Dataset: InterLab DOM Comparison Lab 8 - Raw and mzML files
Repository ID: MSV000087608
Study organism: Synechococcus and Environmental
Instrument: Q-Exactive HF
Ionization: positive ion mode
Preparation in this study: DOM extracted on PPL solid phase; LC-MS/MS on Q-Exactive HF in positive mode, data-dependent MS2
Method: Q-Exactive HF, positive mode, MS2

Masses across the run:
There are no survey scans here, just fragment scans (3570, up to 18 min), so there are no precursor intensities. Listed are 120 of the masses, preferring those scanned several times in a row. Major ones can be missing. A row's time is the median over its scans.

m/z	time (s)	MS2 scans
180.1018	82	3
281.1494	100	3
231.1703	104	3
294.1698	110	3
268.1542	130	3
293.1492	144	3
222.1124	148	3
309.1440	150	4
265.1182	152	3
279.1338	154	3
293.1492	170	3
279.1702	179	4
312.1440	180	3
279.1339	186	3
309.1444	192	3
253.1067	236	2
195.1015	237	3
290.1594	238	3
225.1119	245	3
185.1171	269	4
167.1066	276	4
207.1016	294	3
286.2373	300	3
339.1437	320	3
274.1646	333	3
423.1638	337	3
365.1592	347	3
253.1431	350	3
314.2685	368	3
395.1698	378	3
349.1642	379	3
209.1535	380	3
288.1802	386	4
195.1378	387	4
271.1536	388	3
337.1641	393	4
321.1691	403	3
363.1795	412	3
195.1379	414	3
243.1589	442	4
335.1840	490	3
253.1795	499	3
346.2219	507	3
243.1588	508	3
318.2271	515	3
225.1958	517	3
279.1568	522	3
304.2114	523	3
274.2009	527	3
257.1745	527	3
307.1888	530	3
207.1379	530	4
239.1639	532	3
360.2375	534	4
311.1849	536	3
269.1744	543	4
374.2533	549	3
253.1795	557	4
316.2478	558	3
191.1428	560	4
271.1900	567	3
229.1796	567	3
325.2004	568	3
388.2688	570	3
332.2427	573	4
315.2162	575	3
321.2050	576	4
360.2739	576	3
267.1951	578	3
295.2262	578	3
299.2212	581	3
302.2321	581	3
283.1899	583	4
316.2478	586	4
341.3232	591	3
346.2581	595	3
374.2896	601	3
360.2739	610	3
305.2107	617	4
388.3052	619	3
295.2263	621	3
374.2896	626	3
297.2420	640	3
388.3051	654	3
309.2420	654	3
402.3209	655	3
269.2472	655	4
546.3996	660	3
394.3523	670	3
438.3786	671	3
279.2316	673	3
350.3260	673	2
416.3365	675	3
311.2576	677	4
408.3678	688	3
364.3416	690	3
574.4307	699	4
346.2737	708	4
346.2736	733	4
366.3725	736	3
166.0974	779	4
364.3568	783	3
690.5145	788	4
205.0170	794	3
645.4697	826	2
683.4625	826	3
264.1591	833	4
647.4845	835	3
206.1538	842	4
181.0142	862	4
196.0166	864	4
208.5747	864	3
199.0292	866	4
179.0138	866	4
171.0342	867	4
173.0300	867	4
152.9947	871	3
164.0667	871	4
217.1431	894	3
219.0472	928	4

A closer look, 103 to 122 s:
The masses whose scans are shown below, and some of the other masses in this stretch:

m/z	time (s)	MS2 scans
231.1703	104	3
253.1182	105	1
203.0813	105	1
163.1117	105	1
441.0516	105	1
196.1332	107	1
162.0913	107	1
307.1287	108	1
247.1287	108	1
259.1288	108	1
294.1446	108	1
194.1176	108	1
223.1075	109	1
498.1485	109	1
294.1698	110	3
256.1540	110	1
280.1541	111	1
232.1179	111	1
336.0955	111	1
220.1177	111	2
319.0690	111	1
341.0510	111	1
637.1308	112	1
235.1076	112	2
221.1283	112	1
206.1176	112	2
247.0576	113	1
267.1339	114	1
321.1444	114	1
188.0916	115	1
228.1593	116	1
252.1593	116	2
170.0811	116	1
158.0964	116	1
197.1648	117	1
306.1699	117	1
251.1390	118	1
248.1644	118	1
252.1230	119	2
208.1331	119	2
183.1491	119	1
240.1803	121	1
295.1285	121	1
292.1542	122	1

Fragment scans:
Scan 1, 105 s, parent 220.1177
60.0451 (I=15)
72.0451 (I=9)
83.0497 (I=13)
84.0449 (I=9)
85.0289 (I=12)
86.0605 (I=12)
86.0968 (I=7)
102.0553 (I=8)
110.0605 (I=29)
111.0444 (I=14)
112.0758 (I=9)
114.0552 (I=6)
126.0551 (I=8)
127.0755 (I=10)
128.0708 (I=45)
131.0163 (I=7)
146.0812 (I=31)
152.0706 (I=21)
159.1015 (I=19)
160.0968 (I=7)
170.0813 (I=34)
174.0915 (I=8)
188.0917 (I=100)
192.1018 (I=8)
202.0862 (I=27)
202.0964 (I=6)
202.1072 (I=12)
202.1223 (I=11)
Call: C9H18NO5+; most likely C9H17NO5 as [M+H]+. No structure assigned. (p = 0.93). Likely class: Organooxygen compounds.
Annotated peaks:
- 60.0451: C2H6NO+ loss of C7H12O4
- 72.0451: C3H6NO+ loss of C6H12O4
- 83.0497: C5H7O+ loss of C4H11NO4
- 84.0449: C4H6NO+ loss of C5H12O4
- 85.0289: C4H5O2+ loss of C5H13NO3
- 86.0605: C4H8NO+ loss of C5H10O4
- 86.0968: C5H12N+ loss of C4H6O5
- 102.0553: C4H8NO2+ loss of C5H10O3
- 110.0605: C6H8NO+
- 111.0444: C6H7O2+
- 112.0758: C6H10NO+ loss of C3H8O4
- 114.0552: C5H8NO2+ loss of C4H10O3
- 126.0551: C6H8NO2+
- 127.0755: C7H11O2+ loss of C2H7NO3
- 128.0708: C6H10NO2+ loss of C3H8O3
- 146.0812: C6H12NO3+ loss of C3H6O2
- 152.0706: C8H10NO2+
- 159.1015: C8H15O3+ loss of CH3NO2
- 160.0968: C7H14NO3+ loss of C2H4O2
- 170.0813: C8H12NO3+
- 188.0917: C8H14NO4+ loss of CH4O
- 202.1072: C9H16NO4+ loss of H2O

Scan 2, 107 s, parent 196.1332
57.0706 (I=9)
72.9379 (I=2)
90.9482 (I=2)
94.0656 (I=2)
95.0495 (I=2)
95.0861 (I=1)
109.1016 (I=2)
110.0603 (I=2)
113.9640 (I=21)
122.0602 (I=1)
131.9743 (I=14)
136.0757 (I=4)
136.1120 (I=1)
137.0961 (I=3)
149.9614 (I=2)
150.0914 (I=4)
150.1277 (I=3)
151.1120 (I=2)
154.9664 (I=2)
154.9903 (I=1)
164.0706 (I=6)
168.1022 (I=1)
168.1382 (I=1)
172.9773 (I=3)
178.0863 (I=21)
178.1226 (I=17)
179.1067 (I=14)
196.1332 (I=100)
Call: Tentative composition C11H18NO2+.

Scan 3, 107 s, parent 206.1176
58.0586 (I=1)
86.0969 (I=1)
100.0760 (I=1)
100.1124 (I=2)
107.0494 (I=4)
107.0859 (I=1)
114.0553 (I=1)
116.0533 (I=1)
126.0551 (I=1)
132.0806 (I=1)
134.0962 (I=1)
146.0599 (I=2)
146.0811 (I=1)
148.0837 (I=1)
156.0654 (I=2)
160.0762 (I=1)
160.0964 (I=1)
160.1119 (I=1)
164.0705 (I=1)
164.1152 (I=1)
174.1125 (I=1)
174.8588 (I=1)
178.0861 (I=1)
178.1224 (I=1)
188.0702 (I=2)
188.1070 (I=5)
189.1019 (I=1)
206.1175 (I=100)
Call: Tentative composition C12H16NO2+. (p = 0.70).
Annotated peaks:
- 86.0969: C5H12N+ loss of C7H4O2
- 100.0760: C5H10NO+ loss of C7H6O
- 107.0494: C7H7O+ loss of C5H9NO
- 107.0859: C8H11+ loss of C4H5NO2
- 114.0553: C5H8NO2+ loss of C7H8
- 126.0551: C6H8NO2+ loss of C6H8
- 132.0806: C9H10N+ loss of C3H6O2
- 134.0962: C9H12N+ loss of C3H4O2
- 146.0599: C9H8NO+ loss of C3H8O
- 160.0762: C10H10NO+ loss of C2H6O
- 160.1119: C11H14N+ loss of CH2O2
- 164.0705: C9H10NO2+ loss of C3H6
- 178.0861: C10H12NO2+ loss of C2H4
- 178.1224: C11H16NO+ loss of CO
- 188.1070: C12H14NO+ loss of H2O
- 206.1175: C12H16NO2+ precursor

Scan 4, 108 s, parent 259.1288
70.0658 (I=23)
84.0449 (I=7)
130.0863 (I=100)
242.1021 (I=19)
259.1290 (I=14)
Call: C11H19N2O5+; most likely C11H18N2O5 as [M+H]+. No structure assigned. (p = 1.00). Likely class: Carboxylic acids and derivatives.
Annotated peaks:
- 70.0658: C4H8N+ loss of C7H11NO5
- 84.0449: C4H6NO+ loss of C7H13NO4
- 130.0863: C6H12NO2+ loss of C5H7NO3
- 242.1021: C11H16NO5+ loss of NH3
- 259.1290: C11H19N2O5+ precursor
Structure candidates for C11H18N2O5 [M+H]+, most likely first:
- 14% COC(=O)C1CCCN1C(=O)CCC(N)C(=O)O (in silico)
- 86% not listed

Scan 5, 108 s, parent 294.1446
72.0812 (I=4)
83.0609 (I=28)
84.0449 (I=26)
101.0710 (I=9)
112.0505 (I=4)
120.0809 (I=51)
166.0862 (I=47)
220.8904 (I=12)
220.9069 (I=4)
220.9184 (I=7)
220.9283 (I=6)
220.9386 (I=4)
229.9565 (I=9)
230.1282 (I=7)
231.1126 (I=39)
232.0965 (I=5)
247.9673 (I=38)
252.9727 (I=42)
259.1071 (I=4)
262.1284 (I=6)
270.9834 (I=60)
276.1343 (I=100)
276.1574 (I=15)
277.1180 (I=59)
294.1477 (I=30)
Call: [M+H]+ of C14H19N3O4; a weak lead is Gln-Phe, NC(=O)CCC(N)C(=O)NC(Cc1ccccc1)C(=O)O or something close to it. (p = 0.51). Likely class: Carboxylic acids and derivatives.
Annotated peaks:
- 72.0812: C4H10N+
- 83.0609: C4H7N2+
- 84.0449: C4H6NO+
- 101.0710: C4H9N2O+ loss of C10H11NO3
- 112.0505: C4H6N3O+ loss of C10H14O3
- 120.0809: C8H10N+ loss of C6H10N2O4
- 166.0862: C9H12NO2+ loss of C5H8N2O2
- 230.1282: C13H16N3O+ loss of CH2O2 + H2O
- 231.1126: C13H15N2O2+ loss of CH5NO2
- 232.0965: C13H14NO3+ loss of CH6N2O
- 259.1071: C14H15N2O3+ loss of H2O + NH3
- 276.1343: C14H18N3O3+ loss of H2O
- 277.1180: C14H17N2O4+ loss of NH3
- 294.1477: C14H20N3O4+ precursor
Structure candidates for C14H19N3O4 [M+H]+, most likely first:
- 42% Gln-Phe, NC(=O)CCC(N)C(=O)NC(Cc1ccccc1)C(=O)O
- 58% not listed

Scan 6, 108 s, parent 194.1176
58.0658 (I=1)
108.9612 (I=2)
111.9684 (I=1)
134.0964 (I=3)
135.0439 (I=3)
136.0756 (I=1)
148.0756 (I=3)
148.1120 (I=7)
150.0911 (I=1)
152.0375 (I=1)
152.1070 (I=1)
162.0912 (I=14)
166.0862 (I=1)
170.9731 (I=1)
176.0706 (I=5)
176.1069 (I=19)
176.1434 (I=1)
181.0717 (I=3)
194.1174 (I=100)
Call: The ion is C11H16NO2+. (p = 1.00).
Annotated peaks:
- 58.0658: C3H8N+ loss of C8H8O2
- 134.0964: C9H12N+ loss of C2H4O2
- 135.0439: C8H7O2+ loss of C3H9N
- 136.0756: C8H10NO+ loss of C3H6O
- 148.0756: C9H10NO+ loss of C2H6O
- 148.1120: C10H14N+ loss of CH2O2
- 150.0911: C9H12NO+ loss of C2H4O
- 152.1070: C9H14NO+ loss of C2H2O
- 162.0912: C10H12NO+ loss of CH4O
- 166.0862: C9H12NO2+ loss of C2H4
- 176.1069: C11H14NO+ loss of H2O
- 194.1174: C11H16NO2+ precursor

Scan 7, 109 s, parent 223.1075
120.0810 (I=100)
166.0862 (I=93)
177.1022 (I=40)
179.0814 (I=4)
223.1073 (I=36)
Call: Level 2: Glycyl-L-phenylalanine | C11H14N2O3 | [M+H]+ | NCC(=O)NC(Cc1ccccc1)C(=O)O. Compound class: Carboxylic acids and derivatives.
Annotated peaks:
- 120.0810: C8H10N+ phenylalanine immonium
- 166.0862: C9H12NO2+ loss of C2H3NO
- 177.1022: C10H13N2O+ loss of CH2O2
- 223.1073: C11H15N2O3+ precursor

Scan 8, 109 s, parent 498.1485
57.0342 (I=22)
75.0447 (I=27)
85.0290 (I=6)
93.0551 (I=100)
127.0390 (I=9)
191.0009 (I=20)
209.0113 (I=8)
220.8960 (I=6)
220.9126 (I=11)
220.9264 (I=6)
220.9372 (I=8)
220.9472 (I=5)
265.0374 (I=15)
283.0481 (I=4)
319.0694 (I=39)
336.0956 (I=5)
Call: C15H32NO15S+; most likely C15H28O15S as [M+NH4]+. No structure assigned. (p = 0.90). Likely class: Glycerolipids.
Annotated peaks:
- 57.0342: C3H5O+
- 75.0447: C3H7O2+
- 85.0290: C4H5O2+
- 93.0551: C3H9O3+
- 127.0390: C6H7O3+
- 191.0009: C6H7O5S+
- 209.0113: C6H9O6S+
- 319.0694: C9H19O10S+ loss of C6H13NO5
- 336.0956: C9H22NO10S+ loss of C6H10O5

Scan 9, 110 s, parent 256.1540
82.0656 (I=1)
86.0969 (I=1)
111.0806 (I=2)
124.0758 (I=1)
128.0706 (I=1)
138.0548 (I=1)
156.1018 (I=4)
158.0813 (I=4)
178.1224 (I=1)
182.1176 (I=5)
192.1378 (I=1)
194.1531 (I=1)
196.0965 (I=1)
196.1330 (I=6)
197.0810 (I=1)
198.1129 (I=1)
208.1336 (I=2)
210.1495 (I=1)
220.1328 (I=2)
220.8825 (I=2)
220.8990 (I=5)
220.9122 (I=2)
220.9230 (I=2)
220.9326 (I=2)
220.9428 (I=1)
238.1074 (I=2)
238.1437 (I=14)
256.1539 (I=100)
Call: C13H22NO4+; most likely C13H21NO4 as [M+H]+. No structure assigned. (p = 0.83).
Annotated peaks:
- 82.0656: C5H8N+ loss of C8H14O4
- 86.0969: C5H12N+ loss of C8H10O4
- 111.0806: C7H11O+ loss of C6H11NO3
- 124.0758: C7H10NO+ loss of C6H12O3
- 128.0706: C6H10NO2+ loss of C7H12O2
- 138.0548: C7H8NO2+ loss of C6H14O2
- 156.1018: C8H14NO2+ loss of C5H8O2
- 158.0813: C7H12NO3+ loss of C6H10O
- 178.1224: C11H16NO+ loss of C2H6O3
- 182.1176: C10H16NO2+ loss of C3H6O2
- 192.1378: C12H18NO+ loss of CH2O2 + H2O
- 196.0965: C10H14NO3+ loss of C3H8O
- 196.1330: C11H18NO2+ loss of C2H4O2
- 197.0810: C10H13O4+ loss of C3H9N
- 198.1129: C10H16NO3+ loss of C3H6O
- 208.1336: C12H18NO2+ loss of CH4O2
- 210.1495: C12H20NO2+ loss of CH2O2
- 220.1328: C13H18NO2+ loss of 2 H2O
- 238.1437: C13H20NO3+ loss of H2O
- 256.1539: C13H22NO4+ precursor

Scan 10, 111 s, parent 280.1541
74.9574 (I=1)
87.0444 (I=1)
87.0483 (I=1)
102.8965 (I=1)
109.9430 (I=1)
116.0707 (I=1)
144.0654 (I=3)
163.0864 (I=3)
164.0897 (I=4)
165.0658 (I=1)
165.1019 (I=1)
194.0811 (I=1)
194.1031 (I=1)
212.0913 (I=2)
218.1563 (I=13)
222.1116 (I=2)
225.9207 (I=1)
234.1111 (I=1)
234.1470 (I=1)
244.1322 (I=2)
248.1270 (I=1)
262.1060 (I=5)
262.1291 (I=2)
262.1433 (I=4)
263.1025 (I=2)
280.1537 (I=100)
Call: Tentative composition C15H22NO4+.

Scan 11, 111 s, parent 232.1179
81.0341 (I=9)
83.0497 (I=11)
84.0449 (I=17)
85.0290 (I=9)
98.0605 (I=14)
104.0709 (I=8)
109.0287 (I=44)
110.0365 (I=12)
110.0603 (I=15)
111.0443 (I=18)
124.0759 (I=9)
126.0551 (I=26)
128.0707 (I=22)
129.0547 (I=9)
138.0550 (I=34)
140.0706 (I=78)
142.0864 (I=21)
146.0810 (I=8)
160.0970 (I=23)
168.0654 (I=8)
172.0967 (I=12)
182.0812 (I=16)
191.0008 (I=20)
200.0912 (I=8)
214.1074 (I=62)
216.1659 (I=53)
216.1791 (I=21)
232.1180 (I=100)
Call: Tentative composition C10H18NO5+. (p = 0.79).
Annotated peaks:
- 81.0341: C5H5O+ loss of C5H13NO4
- 83.0497: C5H7O+ loss of C5H11NO4
- 84.0449: C4H6NO+ loss of C6H12O4
- 85.0290: C4H5O2+ loss of C6H13NO3
- 98.0605: C5H8NO+ loss of C5H10O4
- 104.0709: C4H10NO2+ loss of C6H8O3
- 109.0287: C6H5O2+
- 110.0365: C6H6O2+•
- 110.0603: C6H8NO+ loss of C4H10O4
- 111.0443: C6H7O2+ loss of C4H11NO3
- 124.0759: C7H10NO+ loss of C3H8O4
- 126.0551: C6H8NO2+ loss of C4H10O3
- 128.0707: C6H10NO2+ loss of C4H8O3
- 129.0547: C6H9O3+ loss of C4H9NO2
- 138.0550: C7H8NO2+
- 140.0706: C7H10NO2+ loss of C3H8O3
- 142.0864: C7H12NO2+ loss of C3H6O3
- 146.0810: C6H12NO3+ loss of C4H6O2
- 160.0970: C7H14NO3+ loss of C3H4O2
- 168.0654: C8H10NO3+
- 172.0967: C8H14NO3+ loss of C2H4O2
- 182.0812: C9H12NO3+
- 200.0912: C9H14NO4+ loss of CH4O
- 214.1074: C10H16NO4+ loss of H2O
- 232.1180: C10H18NO5+ precursor

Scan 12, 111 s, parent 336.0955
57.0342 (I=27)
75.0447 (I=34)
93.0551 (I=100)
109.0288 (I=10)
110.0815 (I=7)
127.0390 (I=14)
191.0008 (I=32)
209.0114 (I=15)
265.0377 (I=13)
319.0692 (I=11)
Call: [M+NH4]+ of C9H18O10S; a weak lead is O=S(=O)(O)CC1OC(OCC(O)CO)C(O)C(O)C1O or something close to it. (p = 0.68). Likely class: Glycerolipids.
Annotated peaks:
- 57.0342: C3H5O+
- 75.0447: C3H7O2+
- 93.0551: C3H9O3+
- 109.0288: C6H5O2+
- 127.0390: C6H7O3+
- 191.0008: C6H7O5S+
- 209.0114: C6H9O6S+
- 265.0377: C9H13O7S+
- 319.0692: C9H19O10S+ loss of NH3

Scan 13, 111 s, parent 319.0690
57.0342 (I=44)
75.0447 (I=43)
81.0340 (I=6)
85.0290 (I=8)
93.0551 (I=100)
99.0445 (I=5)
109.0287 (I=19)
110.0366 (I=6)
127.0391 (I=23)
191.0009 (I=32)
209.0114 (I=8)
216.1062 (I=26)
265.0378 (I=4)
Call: Appears at about the same time as scan 12, and the two masses fit one molecule, C9H18O10S, as [M+NH4]+ there and [M+H]+ here. So this ion is probably C9H19O10S+.
Annotated peaks:
- 57.0342: C3H5O+
- 75.0447: C3H7O2+
- 81.0340: C5H5O+
- 85.0290: C4H5O2+
- 93.0551: C3H9O3+
- 99.0445: C5H7O2+
- 109.0287: C6H5O2+
- 127.0391: C6H7O3+
- 191.0009: C6H7O5S+
- 209.0114: C6H9O6S+
- 265.0378: C9H13O7S+ loss of 3 H2O
Structure candidates for C9H18O10S [M+H]+, most likely first:
- 48% O=S(=O)(O)CC1OC(OCC(O)CO)C(O)C(O)C1O
- 12% O=S(=O)(O)CC1OC(OC(CO)CO)C(O)C(O)C1O
- 40% not listed

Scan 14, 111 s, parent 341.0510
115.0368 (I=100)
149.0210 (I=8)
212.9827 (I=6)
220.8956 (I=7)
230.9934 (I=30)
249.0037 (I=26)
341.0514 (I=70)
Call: Elutes with scan 12, and the two masses fit one molecule, C9H18O10S, as [M+NH4]+ there and [M+Na]+ here. [M+Na]+ of C9H18O10S; a weak lead is O=S(=O)(O)CC1OC(OCC(O)CO)C(O)C(O)C1O or something close to it. (p = 0.70). Likely class: Glycerolipids.
Annotated peaks:
- 115.0368: C3H8NaO3+
- 249.0037: C6H10NaO7S+ loss of C3H8O3
- 341.0514: C9H18NaO10S+ precursor

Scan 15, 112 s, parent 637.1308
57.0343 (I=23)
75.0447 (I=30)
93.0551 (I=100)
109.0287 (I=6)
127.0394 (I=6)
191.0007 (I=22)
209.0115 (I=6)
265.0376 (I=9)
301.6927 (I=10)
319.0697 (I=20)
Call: Appears at about the same time as scan 12, and the two masses fit one molecule, C9H18O10S, as [M+NH4]+ there and [2M+H]+ here. So this ion is probably C18H37O20S2+.
Annotated peaks:
- 57.0343: C3H5O+
- 75.0447: C3H7O2+
- 93.0551: C3H9O3+
- 109.0287: C6H5O2+
- 127.0394: C6H7O3+
- 191.0007: C6H7O5S+
- 209.0115: C6H9O6S+
- 265.0376: C9H13O7S+
- 319.0697: C9H19O10S+

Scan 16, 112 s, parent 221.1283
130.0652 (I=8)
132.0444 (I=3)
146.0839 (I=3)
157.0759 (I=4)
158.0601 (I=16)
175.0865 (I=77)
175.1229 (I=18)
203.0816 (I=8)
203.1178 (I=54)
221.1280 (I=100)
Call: The ion is C12H17N2O2+. (p = 0.99).
Annotated peaks:
- 130.0652: C9H8N+ loss of C3H9NO2
- 132.0444: C8H6NO+ loss of C4H11NO
- 157.0759: C10H9N2+
- 158.0601: C10H8NO+
- 175.0865: C10H11N2O+ loss of C2H6O
- 175.1229: C11H15N2+ loss of CH2O2
- 203.1178: C12H15N2O+ loss of H2O
- 221.1280: C12H17N2O2+ precursor

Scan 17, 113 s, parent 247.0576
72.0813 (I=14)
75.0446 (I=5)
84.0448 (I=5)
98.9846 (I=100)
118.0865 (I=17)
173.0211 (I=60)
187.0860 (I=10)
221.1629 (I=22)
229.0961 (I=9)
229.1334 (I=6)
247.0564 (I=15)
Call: C6H16O8P+; most likely C6H15O8P as [M+H]+. No structure assigned. (p = 0.93).
Annotated peaks:
- 75.0446: C3H7O2+ loss of C3H9O6P
- 98.9846: H4O4P+ loss of C6H12O4
- 173.0211: C3H10O6P+ loss of C3H6O2
- 247.0564: C6H16O8P+ precursor
Structure candidates for C6H15O8P [M+H]+, most likely first:
- 53% glycero-3-phospho-(1'-glycerol), O=P(O)(OCC(O)CO)OCC(O)CO
- 8% bis(1,3-dihydroxypropan-2-yl) hydrogen phosphate, O=P(O)(OC(CO)CO)OC(CO)CO
- 5% O=P(O)(OCC(O)CO)OC(CO)CO
- 34% not listed

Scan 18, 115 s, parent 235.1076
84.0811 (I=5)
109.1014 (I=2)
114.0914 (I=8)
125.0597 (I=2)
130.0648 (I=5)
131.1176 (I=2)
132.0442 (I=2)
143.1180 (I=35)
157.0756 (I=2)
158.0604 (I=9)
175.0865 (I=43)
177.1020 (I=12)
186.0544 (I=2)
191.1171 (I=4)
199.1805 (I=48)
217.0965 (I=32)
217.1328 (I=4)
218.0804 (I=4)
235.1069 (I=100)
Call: The ion is C12H15N2O3+. May be an in-source fragment. (p = 0.99).
Annotated peaks:
- 84.0811: C5H10N+ loss of C7H5NO3
- 109.1014: C8H13+ loss of C4H2N2O3
- 114.0914: C6H12NO+ loss of C6H3NO2
- 125.0597: C7H9O2+ loss of C5H6N2O
- 130.0648: C9H8N+ loss of C3H7NO3
- 132.0442: C8H6NO+ loss of C4H9NO2
- 157.0756: C10H9N2+ loss of C2H6O3
- 158.0604: C10H8NO+ loss of C2H7NO2
- 175.0865: C10H11N2O+ loss of C2H4O2
- 177.1020: C10H13N2O+ loss of C2H2O2
- 186.0544: C11H8NO2+
- 217.0965: C12H13N2O2+ loss of H2O
- 235.1069: C12H15N2O3+ precursor

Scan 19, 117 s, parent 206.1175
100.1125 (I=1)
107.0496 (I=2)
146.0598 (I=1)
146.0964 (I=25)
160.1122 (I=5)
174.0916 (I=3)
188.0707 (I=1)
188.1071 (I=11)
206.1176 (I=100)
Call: The ion is C12H16NO2+. (p = 0.99).
Annotated peaks:
- 107.0496: C7H7O+ loss of C5H9NO
- 146.0598: C9H8NO+ loss of C3H8O
- 146.0964: C10H12N+ loss of C2H4O2
- 160.1122: C11H14N+ loss of CH2O2
- 174.0916: C11H12NO+ loss of CH4O
- 188.1071: C12H14NO+ loss of H2O
- 206.1176: C12H16NO2+ precursor

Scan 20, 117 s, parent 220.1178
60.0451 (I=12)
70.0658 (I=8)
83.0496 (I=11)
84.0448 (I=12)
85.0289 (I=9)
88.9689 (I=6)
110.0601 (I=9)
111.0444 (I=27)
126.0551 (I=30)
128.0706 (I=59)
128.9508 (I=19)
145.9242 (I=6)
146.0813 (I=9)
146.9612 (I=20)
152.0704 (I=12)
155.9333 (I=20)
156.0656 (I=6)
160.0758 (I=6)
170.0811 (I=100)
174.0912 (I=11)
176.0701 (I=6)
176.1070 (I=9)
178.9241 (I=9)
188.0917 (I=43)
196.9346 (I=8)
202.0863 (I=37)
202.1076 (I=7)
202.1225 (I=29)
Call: C9H18NO5+; most likely C9H17NO5 as [M+H]+. No structure assigned. (p = 0.98). Likely class: Organooxygen compounds.
Annotated peaks:
- 60.0451: C2H6NO+ loss of C7H12O4
- 70.0658: C4H8N+ loss of C5H10O5
- 83.0496: C5H7O+ loss of C4H11NO4
- 84.0448: C4H6NO+ loss of C5H12O4
- 85.0289: C4H5O2+ loss of C5H13NO3
- 110.0601: C6H8NO+
- 111.0444: C6H7O2+
- 126.0551: C6H8NO2+
- 128.0706: C6H10NO2+ loss of C3H8O3
- 146.0813: C6H12NO3+ loss of C3H6O2
- 152.0704: C8H10NO2+
- 156.0656: C7H10NO3+
- 170.0811: C8H12NO3+
- 188.0917: C8H14NO4+ loss of CH4O
- 202.1076: C9H16NO4+ loss of H2O

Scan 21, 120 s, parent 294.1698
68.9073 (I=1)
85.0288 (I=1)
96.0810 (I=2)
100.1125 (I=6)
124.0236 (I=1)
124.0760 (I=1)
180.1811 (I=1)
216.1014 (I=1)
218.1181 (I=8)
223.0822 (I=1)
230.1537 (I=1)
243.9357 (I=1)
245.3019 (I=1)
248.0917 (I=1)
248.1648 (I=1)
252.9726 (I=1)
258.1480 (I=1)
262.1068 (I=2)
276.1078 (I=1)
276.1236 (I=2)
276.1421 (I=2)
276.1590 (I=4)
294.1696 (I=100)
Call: The ion is C16H24NO4+. (p = 0.96).
Annotated peaks:
- 85.0288: C4H5O2+
- 96.0810: C6H10N+ loss of C10H14O4
- 100.1125: C6H14N+ loss of C10H10O4
- 124.0760: C7H10NO+ loss of C9H14O3
- 216.1014: C13H14NO2+
- 218.1181: C13H16NO2+ loss of C3H8O2
- 230.1537: C15H20NO+ loss of CH2O2 + H2O
- 248.1648: C15H22NO2+ loss of CH2O2
- 276.1590: C16H22NO3+ loss of H2O
- 294.1696: C16H24NO4+ precursor

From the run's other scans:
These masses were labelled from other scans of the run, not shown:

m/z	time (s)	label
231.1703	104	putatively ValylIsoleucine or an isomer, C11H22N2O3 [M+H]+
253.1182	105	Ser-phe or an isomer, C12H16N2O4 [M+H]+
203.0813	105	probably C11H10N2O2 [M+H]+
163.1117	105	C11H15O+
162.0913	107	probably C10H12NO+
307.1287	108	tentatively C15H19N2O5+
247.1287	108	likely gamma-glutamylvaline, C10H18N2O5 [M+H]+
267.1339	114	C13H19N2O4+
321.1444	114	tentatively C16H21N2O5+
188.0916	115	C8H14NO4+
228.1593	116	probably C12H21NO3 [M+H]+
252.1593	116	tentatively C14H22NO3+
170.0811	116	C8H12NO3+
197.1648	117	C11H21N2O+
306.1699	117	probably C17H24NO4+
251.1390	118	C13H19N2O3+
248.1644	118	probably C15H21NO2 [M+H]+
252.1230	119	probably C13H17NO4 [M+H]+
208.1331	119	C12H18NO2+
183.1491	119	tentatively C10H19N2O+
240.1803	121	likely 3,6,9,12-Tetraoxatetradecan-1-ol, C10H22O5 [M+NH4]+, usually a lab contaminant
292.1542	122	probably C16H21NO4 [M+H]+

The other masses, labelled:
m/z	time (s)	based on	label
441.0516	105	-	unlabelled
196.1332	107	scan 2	tentatively C11H18NO2+
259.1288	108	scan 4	probably C11H18N2O5 [M+H]+
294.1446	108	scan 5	tentatively Gln-Phe or an isomer, C14H19N3O4 [M+H]+
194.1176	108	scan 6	C11H16NO2+
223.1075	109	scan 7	putatively Glycyl-L-phenylalanine, C11H14N2O3 [M+H]+
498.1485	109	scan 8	probably C15H28O15S [M+NH4]+
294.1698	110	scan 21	C16H24NO4+
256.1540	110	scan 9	probably C13H21NO4 [M+H]+
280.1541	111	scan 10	tentatively C15H22NO4+
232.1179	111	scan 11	tentatively C10H18NO5+
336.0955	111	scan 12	tentatively O=S(=O)(O)CC1OC(OCC(O)CO)C(O)C(O)C1O or an isomer, C9H18O10S [M+NH4]+
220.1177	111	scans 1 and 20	probably C9H17NO5 [M+H]+
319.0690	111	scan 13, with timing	probably [M+H]+ of the molecule that gives 336.0955 (tentatively O=S(=O)(O)CC1OC(OCC(O)CO)C(O)C(O)C1O or an isomer)
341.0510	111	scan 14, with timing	probably [M+Na]+ of the molecule that gives 336.0955 (tentatively O=S(=O)(O)CC1OC(OCC(O)CO)C(O)C(O)C1O or an isomer)
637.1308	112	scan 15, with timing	probably [2M+H]+ of the molecule that gives 336.0955 (tentatively O=S(=O)(O)CC1OC(OCC(O)CO)C(O)C(O)C1O or an isomer)
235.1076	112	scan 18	C12H15N2O3+
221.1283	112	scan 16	C12H17N2O2+
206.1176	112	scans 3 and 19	tentatively C12H16NO2+
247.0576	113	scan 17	probably C6H15O8P [M+H]+
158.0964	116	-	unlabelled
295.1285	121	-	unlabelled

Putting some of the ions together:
- At 111 s, 4 masses probably come from one molecule, tentatively O=S(=O)(O)CC1OC(OCC(O)CO)C(O)C(O)C1O or an isomer (C9H18O10S): 336.0955 [M+NH4]+, 319.0690 [M+H]+, 341.0510 [M+Na]+ and 637.1308 [2M+H]+.